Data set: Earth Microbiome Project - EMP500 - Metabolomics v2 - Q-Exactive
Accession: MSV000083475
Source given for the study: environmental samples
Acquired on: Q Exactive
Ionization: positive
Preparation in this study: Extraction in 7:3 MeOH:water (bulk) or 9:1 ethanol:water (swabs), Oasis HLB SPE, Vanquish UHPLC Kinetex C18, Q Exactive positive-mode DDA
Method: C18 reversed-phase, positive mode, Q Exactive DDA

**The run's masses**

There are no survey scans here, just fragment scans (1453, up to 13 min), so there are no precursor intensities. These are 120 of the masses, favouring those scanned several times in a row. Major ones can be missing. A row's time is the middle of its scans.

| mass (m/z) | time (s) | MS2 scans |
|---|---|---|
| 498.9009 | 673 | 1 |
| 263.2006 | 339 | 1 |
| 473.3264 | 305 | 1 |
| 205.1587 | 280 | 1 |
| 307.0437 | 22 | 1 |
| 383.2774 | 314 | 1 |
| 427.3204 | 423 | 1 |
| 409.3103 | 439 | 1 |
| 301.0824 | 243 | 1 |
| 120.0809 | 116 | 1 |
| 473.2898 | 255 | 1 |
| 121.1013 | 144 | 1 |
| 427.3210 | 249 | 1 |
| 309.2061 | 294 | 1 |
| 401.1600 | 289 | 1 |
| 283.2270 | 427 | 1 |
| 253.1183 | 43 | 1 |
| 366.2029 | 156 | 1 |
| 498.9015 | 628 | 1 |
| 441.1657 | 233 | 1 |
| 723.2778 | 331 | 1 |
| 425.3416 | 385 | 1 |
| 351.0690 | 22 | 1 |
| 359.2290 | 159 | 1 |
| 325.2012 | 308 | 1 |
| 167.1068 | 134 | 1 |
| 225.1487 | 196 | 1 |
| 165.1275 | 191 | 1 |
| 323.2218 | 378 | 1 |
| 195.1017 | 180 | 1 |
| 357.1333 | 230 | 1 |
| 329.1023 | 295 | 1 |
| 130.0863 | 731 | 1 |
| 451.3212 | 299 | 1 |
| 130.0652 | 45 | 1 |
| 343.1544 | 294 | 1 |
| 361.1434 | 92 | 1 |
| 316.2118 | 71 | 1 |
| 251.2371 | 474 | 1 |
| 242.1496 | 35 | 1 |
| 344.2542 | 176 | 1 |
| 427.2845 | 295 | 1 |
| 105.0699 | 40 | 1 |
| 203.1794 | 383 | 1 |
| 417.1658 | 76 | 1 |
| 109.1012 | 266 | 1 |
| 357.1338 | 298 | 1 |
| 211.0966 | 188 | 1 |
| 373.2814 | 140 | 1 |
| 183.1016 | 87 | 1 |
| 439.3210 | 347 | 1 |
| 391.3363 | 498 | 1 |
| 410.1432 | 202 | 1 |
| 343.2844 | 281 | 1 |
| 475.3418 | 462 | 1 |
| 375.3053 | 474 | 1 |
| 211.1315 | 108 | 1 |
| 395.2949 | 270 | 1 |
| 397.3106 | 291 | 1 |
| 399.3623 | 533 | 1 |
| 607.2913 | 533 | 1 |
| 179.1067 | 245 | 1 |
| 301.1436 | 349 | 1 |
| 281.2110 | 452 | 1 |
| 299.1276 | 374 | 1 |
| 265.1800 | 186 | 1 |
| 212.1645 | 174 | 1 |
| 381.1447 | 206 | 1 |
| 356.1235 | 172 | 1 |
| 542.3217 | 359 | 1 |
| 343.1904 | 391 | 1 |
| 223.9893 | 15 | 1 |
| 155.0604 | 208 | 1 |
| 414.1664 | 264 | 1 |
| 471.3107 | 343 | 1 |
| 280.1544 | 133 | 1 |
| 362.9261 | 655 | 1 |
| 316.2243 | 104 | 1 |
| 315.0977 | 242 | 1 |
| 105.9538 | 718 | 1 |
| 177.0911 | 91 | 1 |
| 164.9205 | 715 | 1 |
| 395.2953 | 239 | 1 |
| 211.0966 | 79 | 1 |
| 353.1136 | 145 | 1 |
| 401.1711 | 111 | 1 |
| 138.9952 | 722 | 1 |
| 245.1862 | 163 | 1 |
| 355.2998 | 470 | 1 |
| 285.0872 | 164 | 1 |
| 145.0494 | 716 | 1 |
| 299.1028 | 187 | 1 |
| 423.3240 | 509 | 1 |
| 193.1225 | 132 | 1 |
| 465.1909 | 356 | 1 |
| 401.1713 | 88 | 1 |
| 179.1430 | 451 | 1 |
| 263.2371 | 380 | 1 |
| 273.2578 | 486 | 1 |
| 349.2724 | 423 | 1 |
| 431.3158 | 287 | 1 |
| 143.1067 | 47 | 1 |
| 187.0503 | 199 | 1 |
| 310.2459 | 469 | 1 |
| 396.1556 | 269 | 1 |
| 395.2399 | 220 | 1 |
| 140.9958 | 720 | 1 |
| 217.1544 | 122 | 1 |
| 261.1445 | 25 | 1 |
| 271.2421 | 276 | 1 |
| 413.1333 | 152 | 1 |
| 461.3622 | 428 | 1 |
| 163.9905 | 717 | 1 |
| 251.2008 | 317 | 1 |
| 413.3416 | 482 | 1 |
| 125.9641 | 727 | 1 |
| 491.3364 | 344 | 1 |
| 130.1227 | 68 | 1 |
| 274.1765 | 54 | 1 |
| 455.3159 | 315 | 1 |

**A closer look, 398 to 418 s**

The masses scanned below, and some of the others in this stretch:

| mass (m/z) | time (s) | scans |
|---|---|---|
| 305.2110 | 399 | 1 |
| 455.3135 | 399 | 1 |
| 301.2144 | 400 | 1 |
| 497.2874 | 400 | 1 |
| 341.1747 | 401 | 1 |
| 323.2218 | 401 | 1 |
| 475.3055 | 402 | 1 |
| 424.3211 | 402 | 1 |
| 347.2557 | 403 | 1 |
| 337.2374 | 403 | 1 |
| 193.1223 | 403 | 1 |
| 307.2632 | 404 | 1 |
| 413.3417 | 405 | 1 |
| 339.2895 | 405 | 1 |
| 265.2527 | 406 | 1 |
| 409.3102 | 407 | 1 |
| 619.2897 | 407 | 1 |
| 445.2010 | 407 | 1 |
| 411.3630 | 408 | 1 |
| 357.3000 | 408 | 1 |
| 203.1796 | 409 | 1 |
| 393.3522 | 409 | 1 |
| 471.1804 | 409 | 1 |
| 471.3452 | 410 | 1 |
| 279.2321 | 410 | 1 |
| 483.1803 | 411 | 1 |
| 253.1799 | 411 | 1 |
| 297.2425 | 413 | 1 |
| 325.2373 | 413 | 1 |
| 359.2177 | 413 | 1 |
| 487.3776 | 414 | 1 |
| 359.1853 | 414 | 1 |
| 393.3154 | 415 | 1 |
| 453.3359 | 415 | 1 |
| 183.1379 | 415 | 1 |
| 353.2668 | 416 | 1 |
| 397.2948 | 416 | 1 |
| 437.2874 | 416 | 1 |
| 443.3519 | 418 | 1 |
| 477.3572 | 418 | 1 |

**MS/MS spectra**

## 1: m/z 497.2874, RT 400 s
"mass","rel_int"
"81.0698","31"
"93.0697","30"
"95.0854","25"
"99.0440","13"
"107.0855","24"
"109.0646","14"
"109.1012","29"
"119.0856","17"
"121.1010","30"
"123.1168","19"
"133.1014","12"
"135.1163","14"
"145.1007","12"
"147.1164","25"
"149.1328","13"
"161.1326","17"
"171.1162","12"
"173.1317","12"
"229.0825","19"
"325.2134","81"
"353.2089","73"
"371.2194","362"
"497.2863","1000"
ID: Ion C28H42NaO6+, likely [M+Na]+ of C28H42O6; structure open. Estimated probability 0.84.
Peak formulas, by exact mass: m/z 81.0698 C6H9+ | m/z 93.0697 C7H9+ | m/z 95.0854 C7H11+ | m/z 107.0855 C8H11+ | m/z 109.1012 C8H13+ | m/z 119.0856 C9H11+ | m/z 123.1168 C9H15+ | m/z 161.1326 C12H17+ | m/z 325.2134 C20H30NaO2+ | m/z 353.2089 C21H30NaO3+ | m/z 371.2194 C21H32NaO4+ | m/z 497.2863 C28H42NaO6+ precursor

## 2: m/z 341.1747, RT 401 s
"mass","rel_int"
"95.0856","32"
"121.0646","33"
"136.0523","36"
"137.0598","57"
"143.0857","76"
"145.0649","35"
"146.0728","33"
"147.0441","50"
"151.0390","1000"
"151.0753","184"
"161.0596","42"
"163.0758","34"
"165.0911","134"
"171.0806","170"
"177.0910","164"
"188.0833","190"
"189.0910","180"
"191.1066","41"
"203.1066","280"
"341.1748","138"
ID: Composition C21H25O4+; not identified further. Estimated probability 0.99.
Peak formulas, by exact mass: m/z 137.0598 C8H9O2+ | m/z 143.0857 C11H11+ | m/z 147.0441 C9H7O2+ | m/z 151.0390 C8H7O3+ | m/z 151.0753 C9H11O2+ | m/z 161.0596 C10H9O2+ | m/z 165.0911 C10H13O2+ | m/z 171.0806 C12H11O+ | m/z 177.0910 C11H13O2+ | m/z 188.0833 C12H12O2+• | m/z 189.0910 C12H13O2+ | m/z 191.1066 C12H15O2+ | m/z 203.1066 C13H15O2+ | m/z 341.1748 C21H25O4+ precursor

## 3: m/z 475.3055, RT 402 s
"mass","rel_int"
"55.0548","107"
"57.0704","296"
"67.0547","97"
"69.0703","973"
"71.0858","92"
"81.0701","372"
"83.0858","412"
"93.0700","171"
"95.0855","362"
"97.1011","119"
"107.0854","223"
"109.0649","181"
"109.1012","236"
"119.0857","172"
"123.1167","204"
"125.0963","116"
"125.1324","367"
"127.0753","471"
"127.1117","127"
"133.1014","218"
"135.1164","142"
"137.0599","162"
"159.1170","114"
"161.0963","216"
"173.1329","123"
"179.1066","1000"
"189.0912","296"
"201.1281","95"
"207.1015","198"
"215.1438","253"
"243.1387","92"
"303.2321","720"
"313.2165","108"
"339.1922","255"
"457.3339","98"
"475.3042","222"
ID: Appears at about the same time as scan 1, and the two masses fit one molecule, C28H42O6, as [M+Na]+ there and [M+H]+ here. So this ion is probably C28H43O6+.
Peak formulas, by exact mass: m/z 55.0548 C4H7+ | m/z 57.0704 C4H9+ | m/z 67.0547 C5H7+ | m/z 69.0703 C5H9+ | m/z 71.0858 C5H11+ | m/z 81.0701 C6H9+ | m/z 83.0858 C6H11+ | m/z 93.0700 C7H9+ | m/z 95.0855 C7H11+ | m/z 97.1011 C7H13+ | m/z 107.0854 C8H11+ | m/z 109.0649 C7H9O+ | m/z 109.1012 C8H13+ | m/z 119.0857 C9H11+ | m/z 123.1167 C9H15+ | m/z 125.0963 C8H13O+ | m/z 125.1324 C9H17+ | m/z 127.0753 C7H11O2+ | m/z 127.1117 C8H15O+ | m/z 137.0599 C8H9O2+ | m/z 159.1170 C12H15+ | m/z 161.0963 C11H13O+ | m/z 173.1329 C13H17+ | m/z 179.1066 C11H15O2+ | m/z 189.0912 C12H13O2+ | m/z 201.1281 C14H17O+ | m/z 207.1015 C12H15O3+ | m/z 215.1438 C15H19O+ | m/z 243.1387 C16H19O2+ | m/z 303.2321 C20H31O2+ | m/z 313.2165 C21H29O2+ | m/z 475.3042 C28H43O6+ precursor

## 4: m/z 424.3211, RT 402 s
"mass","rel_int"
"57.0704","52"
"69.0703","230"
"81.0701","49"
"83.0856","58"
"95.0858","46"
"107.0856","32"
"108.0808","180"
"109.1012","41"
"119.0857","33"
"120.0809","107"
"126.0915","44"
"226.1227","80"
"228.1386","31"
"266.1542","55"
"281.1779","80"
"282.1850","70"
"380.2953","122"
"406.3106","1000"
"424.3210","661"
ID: Composition C28H42NO2+; not identified further. Estimated probability 1.00.
Peak formulas, by exact mass: m/z 57.0704 C4H9+ | m/z 69.0703 C5H9+ | m/z 81.0701 C6H9+ | m/z 83.0856 C6H11+ | m/z 95.0858 C7H11+ | m/z 108.0808 C7H10N+ | m/z 109.1012 C8H13+ | m/z 120.0809 C8H10N+ | m/z 126.0915 C7H12NO+ | m/z 226.1227 C15H16NO+ | m/z 266.1542 C18H20NO+ | m/z 282.1850 C19H24NO+ | m/z 380.2953 C26H38NO+ (C2H4O lost) | m/z 406.3106 C28H40NO+ (H2O lost) | m/z 424.3210 C28H42NO2+ precursor

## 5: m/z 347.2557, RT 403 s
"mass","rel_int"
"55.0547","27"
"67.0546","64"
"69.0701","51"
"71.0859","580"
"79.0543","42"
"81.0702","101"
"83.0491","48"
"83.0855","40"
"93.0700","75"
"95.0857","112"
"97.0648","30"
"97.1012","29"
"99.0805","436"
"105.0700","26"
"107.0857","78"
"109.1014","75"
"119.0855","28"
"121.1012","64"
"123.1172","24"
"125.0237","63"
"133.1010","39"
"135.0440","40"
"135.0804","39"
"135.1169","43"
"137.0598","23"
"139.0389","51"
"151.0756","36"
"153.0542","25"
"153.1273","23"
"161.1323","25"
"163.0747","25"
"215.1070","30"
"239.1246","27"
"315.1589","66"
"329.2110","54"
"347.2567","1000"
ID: Composition C20H36NaO3+; not identified further. Another ion of the same compound would help confirm this. Estimated probability 0.94.
Peak formulas, by exact mass: m/z 55.0547 C4H7+ | m/z 67.0546 C5H7+ | m/z 69.0701 C5H9+ | m/z 71.0859 C5H11+ | m/z 79.0543 C6H7+ | m/z 81.0702 C6H9+ | m/z 83.0491 C5H7O+ | m/z 83.0855 C6H11+ | m/z 93.0700 C7H9+ | m/z 95.0857 C7H11+ | m/z 97.0648 C6H9O+ | m/z 97.1012 C7H13+ | m/z 99.0805 C6H11O+ | m/z 105.0700 C8H9+ | m/z 107.0857 C8H11+ | m/z 109.1014 C8H13+ | m/z 119.0855 C9H11+ | m/z 123.1172 C9H15+ | m/z 135.0804 C9H11O+ | m/z 137.0598 C8H9O2+ | m/z 151.0756 C9H11O2+ | m/z 153.1273 C10H17O+ | m/z 161.1323 C12H17+ | m/z 347.2567 C20H36NaO3+ precursor

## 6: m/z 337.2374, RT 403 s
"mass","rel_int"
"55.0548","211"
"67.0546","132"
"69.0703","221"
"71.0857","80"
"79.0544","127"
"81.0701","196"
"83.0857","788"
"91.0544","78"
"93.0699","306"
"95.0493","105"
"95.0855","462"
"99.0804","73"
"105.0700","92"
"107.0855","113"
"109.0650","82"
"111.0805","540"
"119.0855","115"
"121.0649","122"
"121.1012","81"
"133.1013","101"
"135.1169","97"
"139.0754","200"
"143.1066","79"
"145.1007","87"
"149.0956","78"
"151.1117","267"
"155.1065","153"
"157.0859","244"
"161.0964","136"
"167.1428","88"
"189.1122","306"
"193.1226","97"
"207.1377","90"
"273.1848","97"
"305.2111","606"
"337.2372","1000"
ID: Composition C20H33O4+; not identified further. Estimated probability 1.00.
Peak formulas, by exact mass: m/z 55.0548 C4H7+ | m/z 67.0546 C5H7+ | m/z 69.0703 C5H9+ | m/z 71.0857 C5H11+ | m/z 79.0544 C6H7+ | m/z 81.0701 C6H9+ | m/z 83.0857 C6H11+ | m/z 91.0544 C7H7+ | m/z 93.0699 C7H9+ | m/z 95.0493 C6H7O+ | m/z 95.0855 C7H11+ | m/z 99.0804 C6H11O+ | m/z 105.0700 C8H9+ | m/z 107.0855 C8H11+ | m/z 109.0650 C7H9O+ | m/z 111.0805 C7H11O+ | m/z 119.0855 C9H11+ | m/z 121.0649 C8H9O+ | m/z 139.0754 C8H11O2+ | m/z 143.1066 C8H15O2+ | m/z 149.0956 C10H13O+ | m/z 151.1117 C10H15O+ | m/z 155.1065 C9H15O2+ | m/z 157.0859 C8H13O3+ | m/z 161.0964 C11H13O+ | m/z 167.1428 C11H19O+ | m/z 189.1122 C9H17O4+ | m/z 193.1226 C12H17O2+ | m/z 207.1377 C13H19O2+ | m/z 273.1848 C18H25O2+ | m/z 305.2111 C19H29O3+ (CH4O lost) | m/z 337.2372 C20H33O4+ precursor

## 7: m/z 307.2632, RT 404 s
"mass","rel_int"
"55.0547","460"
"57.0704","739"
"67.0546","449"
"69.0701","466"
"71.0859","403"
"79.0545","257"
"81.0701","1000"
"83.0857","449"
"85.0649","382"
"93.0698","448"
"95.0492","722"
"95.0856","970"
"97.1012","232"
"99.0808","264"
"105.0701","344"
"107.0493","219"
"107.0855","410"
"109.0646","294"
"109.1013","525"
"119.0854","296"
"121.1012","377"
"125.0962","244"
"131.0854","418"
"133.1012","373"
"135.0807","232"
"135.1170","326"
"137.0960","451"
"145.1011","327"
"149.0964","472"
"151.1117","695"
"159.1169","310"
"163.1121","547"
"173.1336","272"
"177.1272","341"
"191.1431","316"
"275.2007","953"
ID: Composition C20H35O2+; not identified further. Estimated probability 1.00.
Peak formulas, by exact mass: m/z 55.0547 C4H7+ | m/z 57.0704 C4H9+ | m/z 67.0546 C5H7+ | m/z 69.0701 C5H9+ | m/z 71.0859 C5H11+ | m/z 79.0545 C6H7+ | m/z 81.0701 C6H9+ | m/z 83.0857 C6H11+ | m/z 85.0649 C5H9O+ | m/z 93.0698 C7H9+ | m/z 95.0492 C6H7O+ | m/z 95.0856 C7H11+ | m/z 97.1012 C7H13+ | m/z 99.0808 C6H11O+ | m/z 105.0701 C8H9+ | m/z 107.0493 C7H7O+ | m/z 107.0855 C8H11+ | m/z 109.0646 C7H9O+ | m/z 109.1013 C8H13+ | m/z 119.0854 C9H11+ | m/z 125.0962 C8H13O+ | m/z 131.0854 C10H11+ | m/z 135.0807 C9H11O+ | m/z 137.0960 C9H13O+ | m/z 149.0964 C10H13O+ | m/z 151.1117 C10H15O+ | m/z 159.1169 C12H15+ | m/z 163.1121 C11H15O+ | m/z 177.1272 C12H17O+ | m/z 191.1431 C13H19O+

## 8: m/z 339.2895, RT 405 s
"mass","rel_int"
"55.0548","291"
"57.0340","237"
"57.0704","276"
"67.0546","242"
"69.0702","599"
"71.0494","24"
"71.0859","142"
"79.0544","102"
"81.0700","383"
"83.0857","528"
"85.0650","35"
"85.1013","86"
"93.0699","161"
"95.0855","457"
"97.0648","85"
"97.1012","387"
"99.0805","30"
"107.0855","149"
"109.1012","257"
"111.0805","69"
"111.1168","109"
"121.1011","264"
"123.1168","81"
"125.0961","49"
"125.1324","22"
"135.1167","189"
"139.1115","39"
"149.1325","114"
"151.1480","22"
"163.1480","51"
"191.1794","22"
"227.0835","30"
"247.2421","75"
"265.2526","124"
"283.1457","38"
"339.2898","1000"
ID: Ion C21H39O3+, likely [M+H-H2O]+ of C21H40O4; structure open. Estimated probability 0.98. Likely class: Glycerolipids.
Peak formulas, by exact mass: m/z 55.0548 C4H7+ | m/z 57.0340 C3H5O+ | m/z 57.0704 C4H9+ | m/z 67.0546 C5H7+ | m/z 69.0702 C5H9+ | m/z 71.0494 C4H7O+ | m/z 71.0859 C5H11+ | m/z 79.0544 C6H7+ | m/z 81.0700 C6H9+ | m/z 83.0857 C6H11+ | m/z 85.0650 C5H9O+ | m/z 85.1013 C6H13+ | m/z 93.0699 C7H9+ | m/z 95.0855 C7H11+ | m/z 97.0648 C6H9O+ | m/z 97.1012 C7H13+ | m/z 99.0805 C6H11O+ | m/z 107.0855 C8H11+ | m/z 109.1012 C8H13+ | m/z 111.0805 C7H11O+ | m/z 111.1168 C8H15+ | m/z 123.1168 C9H15+ | m/z 125.0961 C8H13O+ | m/z 139.1115 C9H15O+ | m/z 149.1325 C11H17+ | m/z 163.1480 C12H19+ | m/z 247.2421 C18H31+ (C3H8O3 lost) | m/z 265.2526 C18H33O+ (C3H6O2 lost) | m/z 339.2898 C21H39O3+ precursor

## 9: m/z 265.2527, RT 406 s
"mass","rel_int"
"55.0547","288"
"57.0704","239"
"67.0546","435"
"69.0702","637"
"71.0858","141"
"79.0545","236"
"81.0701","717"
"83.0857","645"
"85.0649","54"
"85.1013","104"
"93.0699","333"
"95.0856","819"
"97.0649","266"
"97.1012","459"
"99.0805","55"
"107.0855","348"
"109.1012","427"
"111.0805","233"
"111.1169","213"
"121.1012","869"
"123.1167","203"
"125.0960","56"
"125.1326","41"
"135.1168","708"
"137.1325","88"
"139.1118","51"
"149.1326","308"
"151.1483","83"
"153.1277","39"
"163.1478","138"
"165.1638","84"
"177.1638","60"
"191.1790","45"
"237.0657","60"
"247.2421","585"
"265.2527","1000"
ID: Composition C18H33O+; not identified further. Estimated probability 1.00. Likely class: Fatty Acyls.
Peak formulas, by exact mass: m/z 55.0547 C4H7+ | m/z 57.0704 C4H9+ | m/z 67.0546 C5H7+ | m/z 69.0702 C5H9+ | m/z 71.0858 C5H11+ | m/z 79.0545 C6H7+ | m/z 81.0701 C6H9+ | m/z 83.0857 C6H11+ | m/z 85.0649 C5H9O+ | m/z 85.1013 C6H13+ | m/z 93.0699 C7H9+ | m/z 95.0856 C7H11+ | m/z 97.0649 C6H9O+ | m/z 97.1012 C7H13+ | m/z 99.0805 C6H11O+ | m/z 107.0855 C8H11+ | m/z 109.1012 C8H13+ | m/z 111.0805 C7H11O+ | m/z 111.1169 C8H15+ | m/z 123.1167 C9H15+ | m/z 125.0960 C8H13O+ | m/z 125.1326 C9H17+ | m/z 137.1325 C10H17+ | m/z 139.1118 C9H15O+ | m/z 149.1326 C11H17+ | m/z 151.1483 C11H19+ | m/z 153.1277 C10H17O+ | m/z 163.1478 C12H19+ | m/z 165.1638 C12H21+ | m/z 177.1638 C13H21+ (C5H12O lost) | m/z 191.1790 C14H23+ (C4H10O lost) | m/z 247.2421 C18H31+ (H2O lost) | m/z 265.2527 C18H33O+ precursor

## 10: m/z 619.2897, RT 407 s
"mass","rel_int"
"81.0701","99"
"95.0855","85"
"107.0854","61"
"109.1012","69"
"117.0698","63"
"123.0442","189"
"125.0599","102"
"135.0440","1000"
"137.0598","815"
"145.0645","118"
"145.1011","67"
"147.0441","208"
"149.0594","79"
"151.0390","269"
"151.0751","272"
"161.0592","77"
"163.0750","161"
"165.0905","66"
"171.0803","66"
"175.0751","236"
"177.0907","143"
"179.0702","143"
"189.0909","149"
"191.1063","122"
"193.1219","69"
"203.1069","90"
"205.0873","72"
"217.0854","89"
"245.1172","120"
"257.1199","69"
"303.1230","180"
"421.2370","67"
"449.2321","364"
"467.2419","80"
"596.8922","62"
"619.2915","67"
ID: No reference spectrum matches. Candidate ion formulas, none certain: C36H43O9+, score 0.48. By mass alone: 145.0645 C10H9O+, 137.0598 C8H9O2+, 125.0599 C7H9O2+, 123.0442 C7H7O2+, 117.0698 C9H9+, 109.1012 C8H13+, 107.0854 C8H11+, 95.0855 C7H11+, 81.0701 C6H9+.

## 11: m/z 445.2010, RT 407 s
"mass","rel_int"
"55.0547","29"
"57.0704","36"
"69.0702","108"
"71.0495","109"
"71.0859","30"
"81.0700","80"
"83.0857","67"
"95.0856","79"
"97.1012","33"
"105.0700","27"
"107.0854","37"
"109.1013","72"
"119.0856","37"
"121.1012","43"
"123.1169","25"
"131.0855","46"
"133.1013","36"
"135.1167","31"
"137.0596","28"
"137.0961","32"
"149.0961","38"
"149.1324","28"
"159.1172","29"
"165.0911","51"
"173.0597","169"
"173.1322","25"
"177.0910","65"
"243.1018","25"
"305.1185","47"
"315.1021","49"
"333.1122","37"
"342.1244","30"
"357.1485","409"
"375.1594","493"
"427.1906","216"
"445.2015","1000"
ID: Best ion formula, uncertain: C28H29O5+. Estimated probability 0.67.
Peak formulas, by exact mass: m/z 55.0547 C4H7+ | m/z 57.0704 C4H9+ | m/z 69.0702 C5H9+ | m/z 71.0495 C4H7O+ | m/z 71.0859 C5H11+ | m/z 81.0700 C6H9+ | m/z 83.0857 C6H11+ | m/z 95.0856 C7H11+ | m/z 97.1012 C7H13+ | m/z 105.0700 C8H9+ | m/z 107.0854 C8H11+ | m/z 109.1013 C8H13+ | m/z 119.0856 C9H11+ | m/z 123.1169 C9H15+ | m/z 131.0855 C10H11+ | m/z 137.0596 C8H9O2+ | m/z 137.0961 C9H13O+ | m/z 149.0961 C10H13O+ | m/z 149.1324 C11H17+ | m/z 159.1172 C12H15+ | m/z 165.0911 C10H13O2+ | m/z 173.0597 C11H9O2+ | m/z 173.1322 C13H17+ | m/z 177.0910 C11H13O2+ | m/z 243.1018 C15H15O3+ | m/z 315.1021 C21H15O3+ | m/z 333.1122 C21H17O4+ | m/z 357.1485 C24H21O3+ (C4H8O2 lost) | m/z 375.1594 C24H23O4+ (C4H6O lost) | m/z 427.1906 C28H27O4+ (H2O lost) | m/z 445.2015 C28H29O5+ precursor

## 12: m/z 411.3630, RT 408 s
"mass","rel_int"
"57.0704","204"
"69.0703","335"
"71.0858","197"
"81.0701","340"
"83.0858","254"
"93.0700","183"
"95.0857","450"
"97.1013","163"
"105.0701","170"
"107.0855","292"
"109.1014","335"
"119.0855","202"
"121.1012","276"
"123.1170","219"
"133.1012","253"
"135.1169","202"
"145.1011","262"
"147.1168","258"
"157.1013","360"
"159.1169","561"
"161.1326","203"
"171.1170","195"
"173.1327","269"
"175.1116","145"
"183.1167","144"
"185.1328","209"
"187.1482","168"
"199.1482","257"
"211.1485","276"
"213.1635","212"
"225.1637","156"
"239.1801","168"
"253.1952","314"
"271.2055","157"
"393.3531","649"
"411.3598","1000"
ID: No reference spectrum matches. No formula scored well. Precursor loses H2O to 393.3531. By mass alone: 173.1327 C13H17+, 171.1170 C13H15+, 161.1326 C12H17+, 159.1169 C12H15+, 157.1013 C12H13+, 123.1170 C9H15+, 119.0855 C9H11+, 109.1014 C8H13+, 107.0855 C8H11+, 105.0701 C8H9+, 97.1013 C7H13+, 95.0857 C7H11+, 93.0700 C7H9+, 83.0858 C6H11+, 81.0701 C6H9+, 71.0858 C5H11+, 69.0703 C5H9+, 57.0704 C4H9+.

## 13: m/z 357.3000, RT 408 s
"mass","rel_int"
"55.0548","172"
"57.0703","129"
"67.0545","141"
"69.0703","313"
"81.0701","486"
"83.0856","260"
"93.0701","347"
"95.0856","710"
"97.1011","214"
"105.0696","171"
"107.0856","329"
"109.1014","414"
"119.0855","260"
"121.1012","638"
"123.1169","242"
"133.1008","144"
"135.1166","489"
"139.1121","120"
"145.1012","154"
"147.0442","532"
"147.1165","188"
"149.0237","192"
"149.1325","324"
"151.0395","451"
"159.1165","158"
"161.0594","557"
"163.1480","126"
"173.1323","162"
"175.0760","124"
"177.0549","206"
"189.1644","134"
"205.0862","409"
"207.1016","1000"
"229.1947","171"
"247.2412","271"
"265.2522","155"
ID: Appears at about the same time as scan 8, and the two masses fit one molecule, C21H40O4, as [M+H-H2O]+ there and [M+H]+ here. So this ion is probably C21H41O4+.
Peak formulas, by exact mass: m/z 55.0548 C4H7+ | m/z 57.0703 C4H9+ | m/z 67.0545 C5H7+ | m/z 69.0703 C5H9+ | m/z 81.0701 C6H9+ | m/z 83.0856 C6H11+ | m/z 93.0701 C7H9+ | m/z 95.0856 C7H11+ | m/z 97.1011 C7H13+ | m/z 105.0696 C8H9+ | m/z 107.0856 C8H11+ | m/z 109.1014 C8H13+ | m/z 119.0855 C9H11+ | m/z 123.1169 C9H15+ | m/z 139.1121 C9H15O+ | m/z 149.1325 C11H17+ | m/z 159.1165 C12H15+ | m/z 163.1480 C12H19+ | m/z 173.1323 C13H17+ | m/z 189.1644 C14H21+ | m/z 247.2412 C18H31+ | m/z 265.2522 C18H33O+ (C3H8O3 lost)

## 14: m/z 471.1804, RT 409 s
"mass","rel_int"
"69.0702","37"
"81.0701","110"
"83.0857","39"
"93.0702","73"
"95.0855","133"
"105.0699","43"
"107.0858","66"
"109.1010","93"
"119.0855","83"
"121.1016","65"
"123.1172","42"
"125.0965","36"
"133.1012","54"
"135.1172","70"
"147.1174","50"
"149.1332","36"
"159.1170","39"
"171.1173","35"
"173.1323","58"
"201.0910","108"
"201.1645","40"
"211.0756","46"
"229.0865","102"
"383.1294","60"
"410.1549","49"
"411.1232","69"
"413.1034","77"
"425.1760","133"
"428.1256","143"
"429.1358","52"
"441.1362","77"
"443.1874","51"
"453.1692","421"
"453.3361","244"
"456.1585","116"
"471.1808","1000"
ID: Best ion formula, uncertain: C29H27O6+. Estimated probability 0.53.
Peak formulas, by exact mass: m/z 69.0702 C5H9+ | m/z 81.0701 C6H9+ | m/z 83.0857 C6H11+ | m/z 93.0702 C7H9+ | m/z 95.0855 C7H11+ | m/z 105.0699 C8H9+ | m/z 107.0858 C8H11+ | m/z 109.1010 C8H13+ | m/z 119.0855 C9H11+ | m/z 123.1172 C9H15+ | m/z 125.0965 C8H13O+ | m/z 149.1332 C11H17+ | m/z 159.1170 C12H15+ | m/z 171.1173 C13H15+ | m/z 173.1323 C13H17+ | m/z 201.0910 C13H13O2+ | m/z 211.0756 C14H11O2+ | m/z 229.0865 C14H13O3+ | m/z 411.1232 C26H19O5+ (C3H8O lost) | m/z 413.1034 C25H17O6+ (C4H10 lost) | m/z 425.1760 C28H25O4+ (CH2O2 lost) | m/z 428.1256 C26H20O6+• | m/z 453.1692 C29H25O5+ (H2O lost) | m/z 471.1808 C29H27O6+ precursor

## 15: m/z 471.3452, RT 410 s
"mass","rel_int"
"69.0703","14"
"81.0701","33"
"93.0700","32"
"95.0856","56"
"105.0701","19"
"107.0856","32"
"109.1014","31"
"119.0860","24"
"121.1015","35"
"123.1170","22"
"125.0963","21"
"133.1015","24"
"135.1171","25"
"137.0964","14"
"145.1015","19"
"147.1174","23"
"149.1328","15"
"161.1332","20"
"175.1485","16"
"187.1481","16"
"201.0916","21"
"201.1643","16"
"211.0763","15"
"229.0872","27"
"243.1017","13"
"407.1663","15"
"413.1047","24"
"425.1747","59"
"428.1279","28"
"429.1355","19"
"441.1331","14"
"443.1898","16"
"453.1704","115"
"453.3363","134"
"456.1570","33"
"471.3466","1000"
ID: Best ion formula, uncertain: C28H48NaO4+. Estimated probability 0.66.
Candidates for C28H48O4 [M+Na]+, with the chance of each: Typhasterol, CC(C)C(C)C(O)C(O)C(C)C1CCC2C3CC(=O)C4CC(O)CCC4(C)C3CCC12C, p=10% | none of these, p=90%
Peak formulas, by exact mass: m/z 69.0703 C5H9+ | m/z 81.0701 C6H9+ | m/z 93.0700 C7H9+ | m/z 95.0856 C7H11+ | m/z 105.0701 C8H9+ | m/z 107.0856 C8H11+ | m/z 109.1014 C8H13+ | m/z 119.0860 C9H11+ | m/z 123.1170 C9H15+ | m/z 125.0963 C8H13O+ | m/z 137.0964 C9H13O+ | m/z 149.1328 C11H17+ | m/z 161.1332 C12H17+ | m/z 175.1485 C13H19+ | m/z 187.1481 C14H19+ | m/z 201.0916 C13H13O2+ | m/z 201.1643 C15H21+ | m/z 471.3466 C28H48NaO4+ precursor

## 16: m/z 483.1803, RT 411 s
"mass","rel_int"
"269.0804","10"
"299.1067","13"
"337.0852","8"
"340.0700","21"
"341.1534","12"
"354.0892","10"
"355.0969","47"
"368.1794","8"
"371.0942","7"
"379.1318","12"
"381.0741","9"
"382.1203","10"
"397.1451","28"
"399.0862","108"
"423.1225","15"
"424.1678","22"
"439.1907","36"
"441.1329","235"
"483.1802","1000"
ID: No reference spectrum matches. No formula scored well. Precursor loses C3H6 to 441.1329, CO2 to 439.1907.

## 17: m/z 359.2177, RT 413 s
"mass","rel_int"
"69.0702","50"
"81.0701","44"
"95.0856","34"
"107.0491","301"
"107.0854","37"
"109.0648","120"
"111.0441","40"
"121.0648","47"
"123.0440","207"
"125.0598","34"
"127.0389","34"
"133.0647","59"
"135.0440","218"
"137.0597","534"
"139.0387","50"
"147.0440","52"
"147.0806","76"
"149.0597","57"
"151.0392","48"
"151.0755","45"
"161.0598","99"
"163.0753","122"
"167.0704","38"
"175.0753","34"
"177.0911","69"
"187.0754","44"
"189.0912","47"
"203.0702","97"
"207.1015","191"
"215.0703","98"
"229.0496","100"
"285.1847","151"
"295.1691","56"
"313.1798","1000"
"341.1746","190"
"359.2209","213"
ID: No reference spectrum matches. No formula scored well. By mass alone: 123.0440 C7H7O2+, 109.0648 C7H9O+, 107.0491 C7H7O+.

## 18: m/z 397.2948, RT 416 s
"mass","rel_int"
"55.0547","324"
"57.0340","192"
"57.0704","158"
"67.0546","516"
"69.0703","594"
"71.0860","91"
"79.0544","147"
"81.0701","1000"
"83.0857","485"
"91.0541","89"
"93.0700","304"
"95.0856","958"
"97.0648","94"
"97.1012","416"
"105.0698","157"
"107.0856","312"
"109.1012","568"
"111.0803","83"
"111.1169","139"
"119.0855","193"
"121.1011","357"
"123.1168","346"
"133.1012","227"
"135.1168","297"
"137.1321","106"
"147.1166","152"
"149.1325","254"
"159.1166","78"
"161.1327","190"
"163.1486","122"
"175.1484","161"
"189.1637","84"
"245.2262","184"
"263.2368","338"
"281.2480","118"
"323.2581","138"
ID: Best ion formula, uncertain: C23H41O5+.
Peak formulas, by exact mass: m/z 55.0547 C4H7+ | m/z 57.0340 C3H5O+ | m/z 57.0704 C4H9+ | m/z 67.0546 C5H7+ | m/z 69.0703 C5H9+ | m/z 71.0860 C5H11+ | m/z 79.0544 C6H7+ | m/z 81.0701 C6H9+ | m/z 83.0857 C6H11+ | m/z 91.0541 C7H7+ | m/z 93.0700 C7H9+ | m/z 95.0856 C7H11+ | m/z 97.0648 C6H9O+ | m/z 97.1012 C7H13+ | m/z 105.0698 C8H9+ | m/z 107.0856 C8H11+ | m/z 109.1012 C8H13+ | m/z 111.0803 C7H11O+ | m/z 111.1169 C8H15+ | m/z 119.0855 C9H11+ | m/z 123.1168 C9H15+ | m/z 137.1321 C10H17+ | m/z 149.1325 C11H17+ | m/z 159.1166 C12H15+ | m/z 161.1327 C12H17+ | m/z 163.1486 C12H19+ | m/z 175.1484 C13H19+ | m/z 189.1637 C14H21+ | m/z 245.2262 C18H29+ | m/z 263.2368 C18H31O+ | m/z 281.2480 C18H33O2+ | m/z 323.2581 C20H35O3+ (C3H6O2 lost)

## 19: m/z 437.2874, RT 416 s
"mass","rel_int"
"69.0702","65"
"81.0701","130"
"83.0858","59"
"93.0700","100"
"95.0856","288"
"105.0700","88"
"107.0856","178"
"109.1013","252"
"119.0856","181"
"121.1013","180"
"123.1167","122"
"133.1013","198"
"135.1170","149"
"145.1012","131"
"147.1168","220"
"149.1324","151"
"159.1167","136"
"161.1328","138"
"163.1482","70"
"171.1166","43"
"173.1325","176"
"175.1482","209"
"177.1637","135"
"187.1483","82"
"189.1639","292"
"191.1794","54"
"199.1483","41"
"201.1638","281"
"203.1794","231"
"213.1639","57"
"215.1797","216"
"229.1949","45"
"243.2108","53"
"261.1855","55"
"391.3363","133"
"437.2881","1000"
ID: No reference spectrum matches. Candidate ion formulas, none certain: C29H41OS+, score 0.14; C23H42NaO6+, score 0.12. By mass alone: 173.1325 C13H17+, 171.1166 C13H15+, 163.1482 C12H19+, 161.1328 C12H17+, 159.1167 C12H15+, 149.1324 C11H17+, 123.1167 C9H15+, 119.0856 C9H11+, 109.1013 C8H13+, 107.0856 C8H11+, 105.0700 C8H9+, 95.0856 C7H11+, 93.0700 C7H9+, 83.0858 C6H11+, 81.0701 C6H9+, 69.0702 C5H9+.

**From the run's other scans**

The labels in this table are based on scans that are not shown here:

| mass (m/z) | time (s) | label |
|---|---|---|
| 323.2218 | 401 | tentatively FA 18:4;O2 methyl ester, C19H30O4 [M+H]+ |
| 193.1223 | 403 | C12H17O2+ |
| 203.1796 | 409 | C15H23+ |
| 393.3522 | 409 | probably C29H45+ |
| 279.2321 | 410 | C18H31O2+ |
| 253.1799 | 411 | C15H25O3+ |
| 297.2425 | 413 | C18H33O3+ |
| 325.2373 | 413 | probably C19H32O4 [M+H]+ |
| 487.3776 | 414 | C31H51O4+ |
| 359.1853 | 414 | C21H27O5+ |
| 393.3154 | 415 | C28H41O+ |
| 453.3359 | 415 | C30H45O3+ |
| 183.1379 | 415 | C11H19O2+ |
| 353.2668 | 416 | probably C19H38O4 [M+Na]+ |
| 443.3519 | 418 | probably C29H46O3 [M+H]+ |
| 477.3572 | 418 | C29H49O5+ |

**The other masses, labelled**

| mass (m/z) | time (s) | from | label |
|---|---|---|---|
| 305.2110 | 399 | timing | probably [M+H-H2O]+ of the molecule that gives 323.2218 (tentatively FA 18:4;O2 methyl ester) |
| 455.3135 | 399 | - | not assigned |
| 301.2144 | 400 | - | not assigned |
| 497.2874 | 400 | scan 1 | probably C28H42O6 [M+Na]+ |
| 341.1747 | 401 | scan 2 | C21H25O4+ |
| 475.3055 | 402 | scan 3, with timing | probably [M+H]+ of the molecule that gives 497.2874 (C28H42O6) |
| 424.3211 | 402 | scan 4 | C28H42NO2+ |
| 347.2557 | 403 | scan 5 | probably C20H36NaO3+ |
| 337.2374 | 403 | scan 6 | C20H33O4+ |
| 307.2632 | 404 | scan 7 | C20H35O2+ |
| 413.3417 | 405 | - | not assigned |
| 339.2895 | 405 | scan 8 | probably C21H40O4 [M+H-H2O]+ |
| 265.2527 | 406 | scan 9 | C18H33O+ |
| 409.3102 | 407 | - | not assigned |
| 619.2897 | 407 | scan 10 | not assigned |
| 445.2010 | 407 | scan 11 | tentatively C28H29O5+ |
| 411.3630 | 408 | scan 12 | not assigned |
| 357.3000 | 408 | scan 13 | C21H41O4+ |
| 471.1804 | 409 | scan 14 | tentatively C29H27O6+ |
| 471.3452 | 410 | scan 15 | tentatively C28H48NaO4+ |
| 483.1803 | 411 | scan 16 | not assigned |
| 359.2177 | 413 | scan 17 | not assigned |
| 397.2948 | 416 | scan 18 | tentatively C23H41O5+ |
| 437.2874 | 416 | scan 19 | not assigned |

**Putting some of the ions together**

- At 400 s, 2 masses probably come from one molecule, C28H42O6: 497.2874 [M+Na]+ and 475.3055 [M+H]+.
- At 401 s, 2 masses probably come from one molecule, tentatively FA 18:4;O2 methyl ester (C19H30O4): 323.2218 [M+H]+ and 305.2110 [M+H-H2O]+.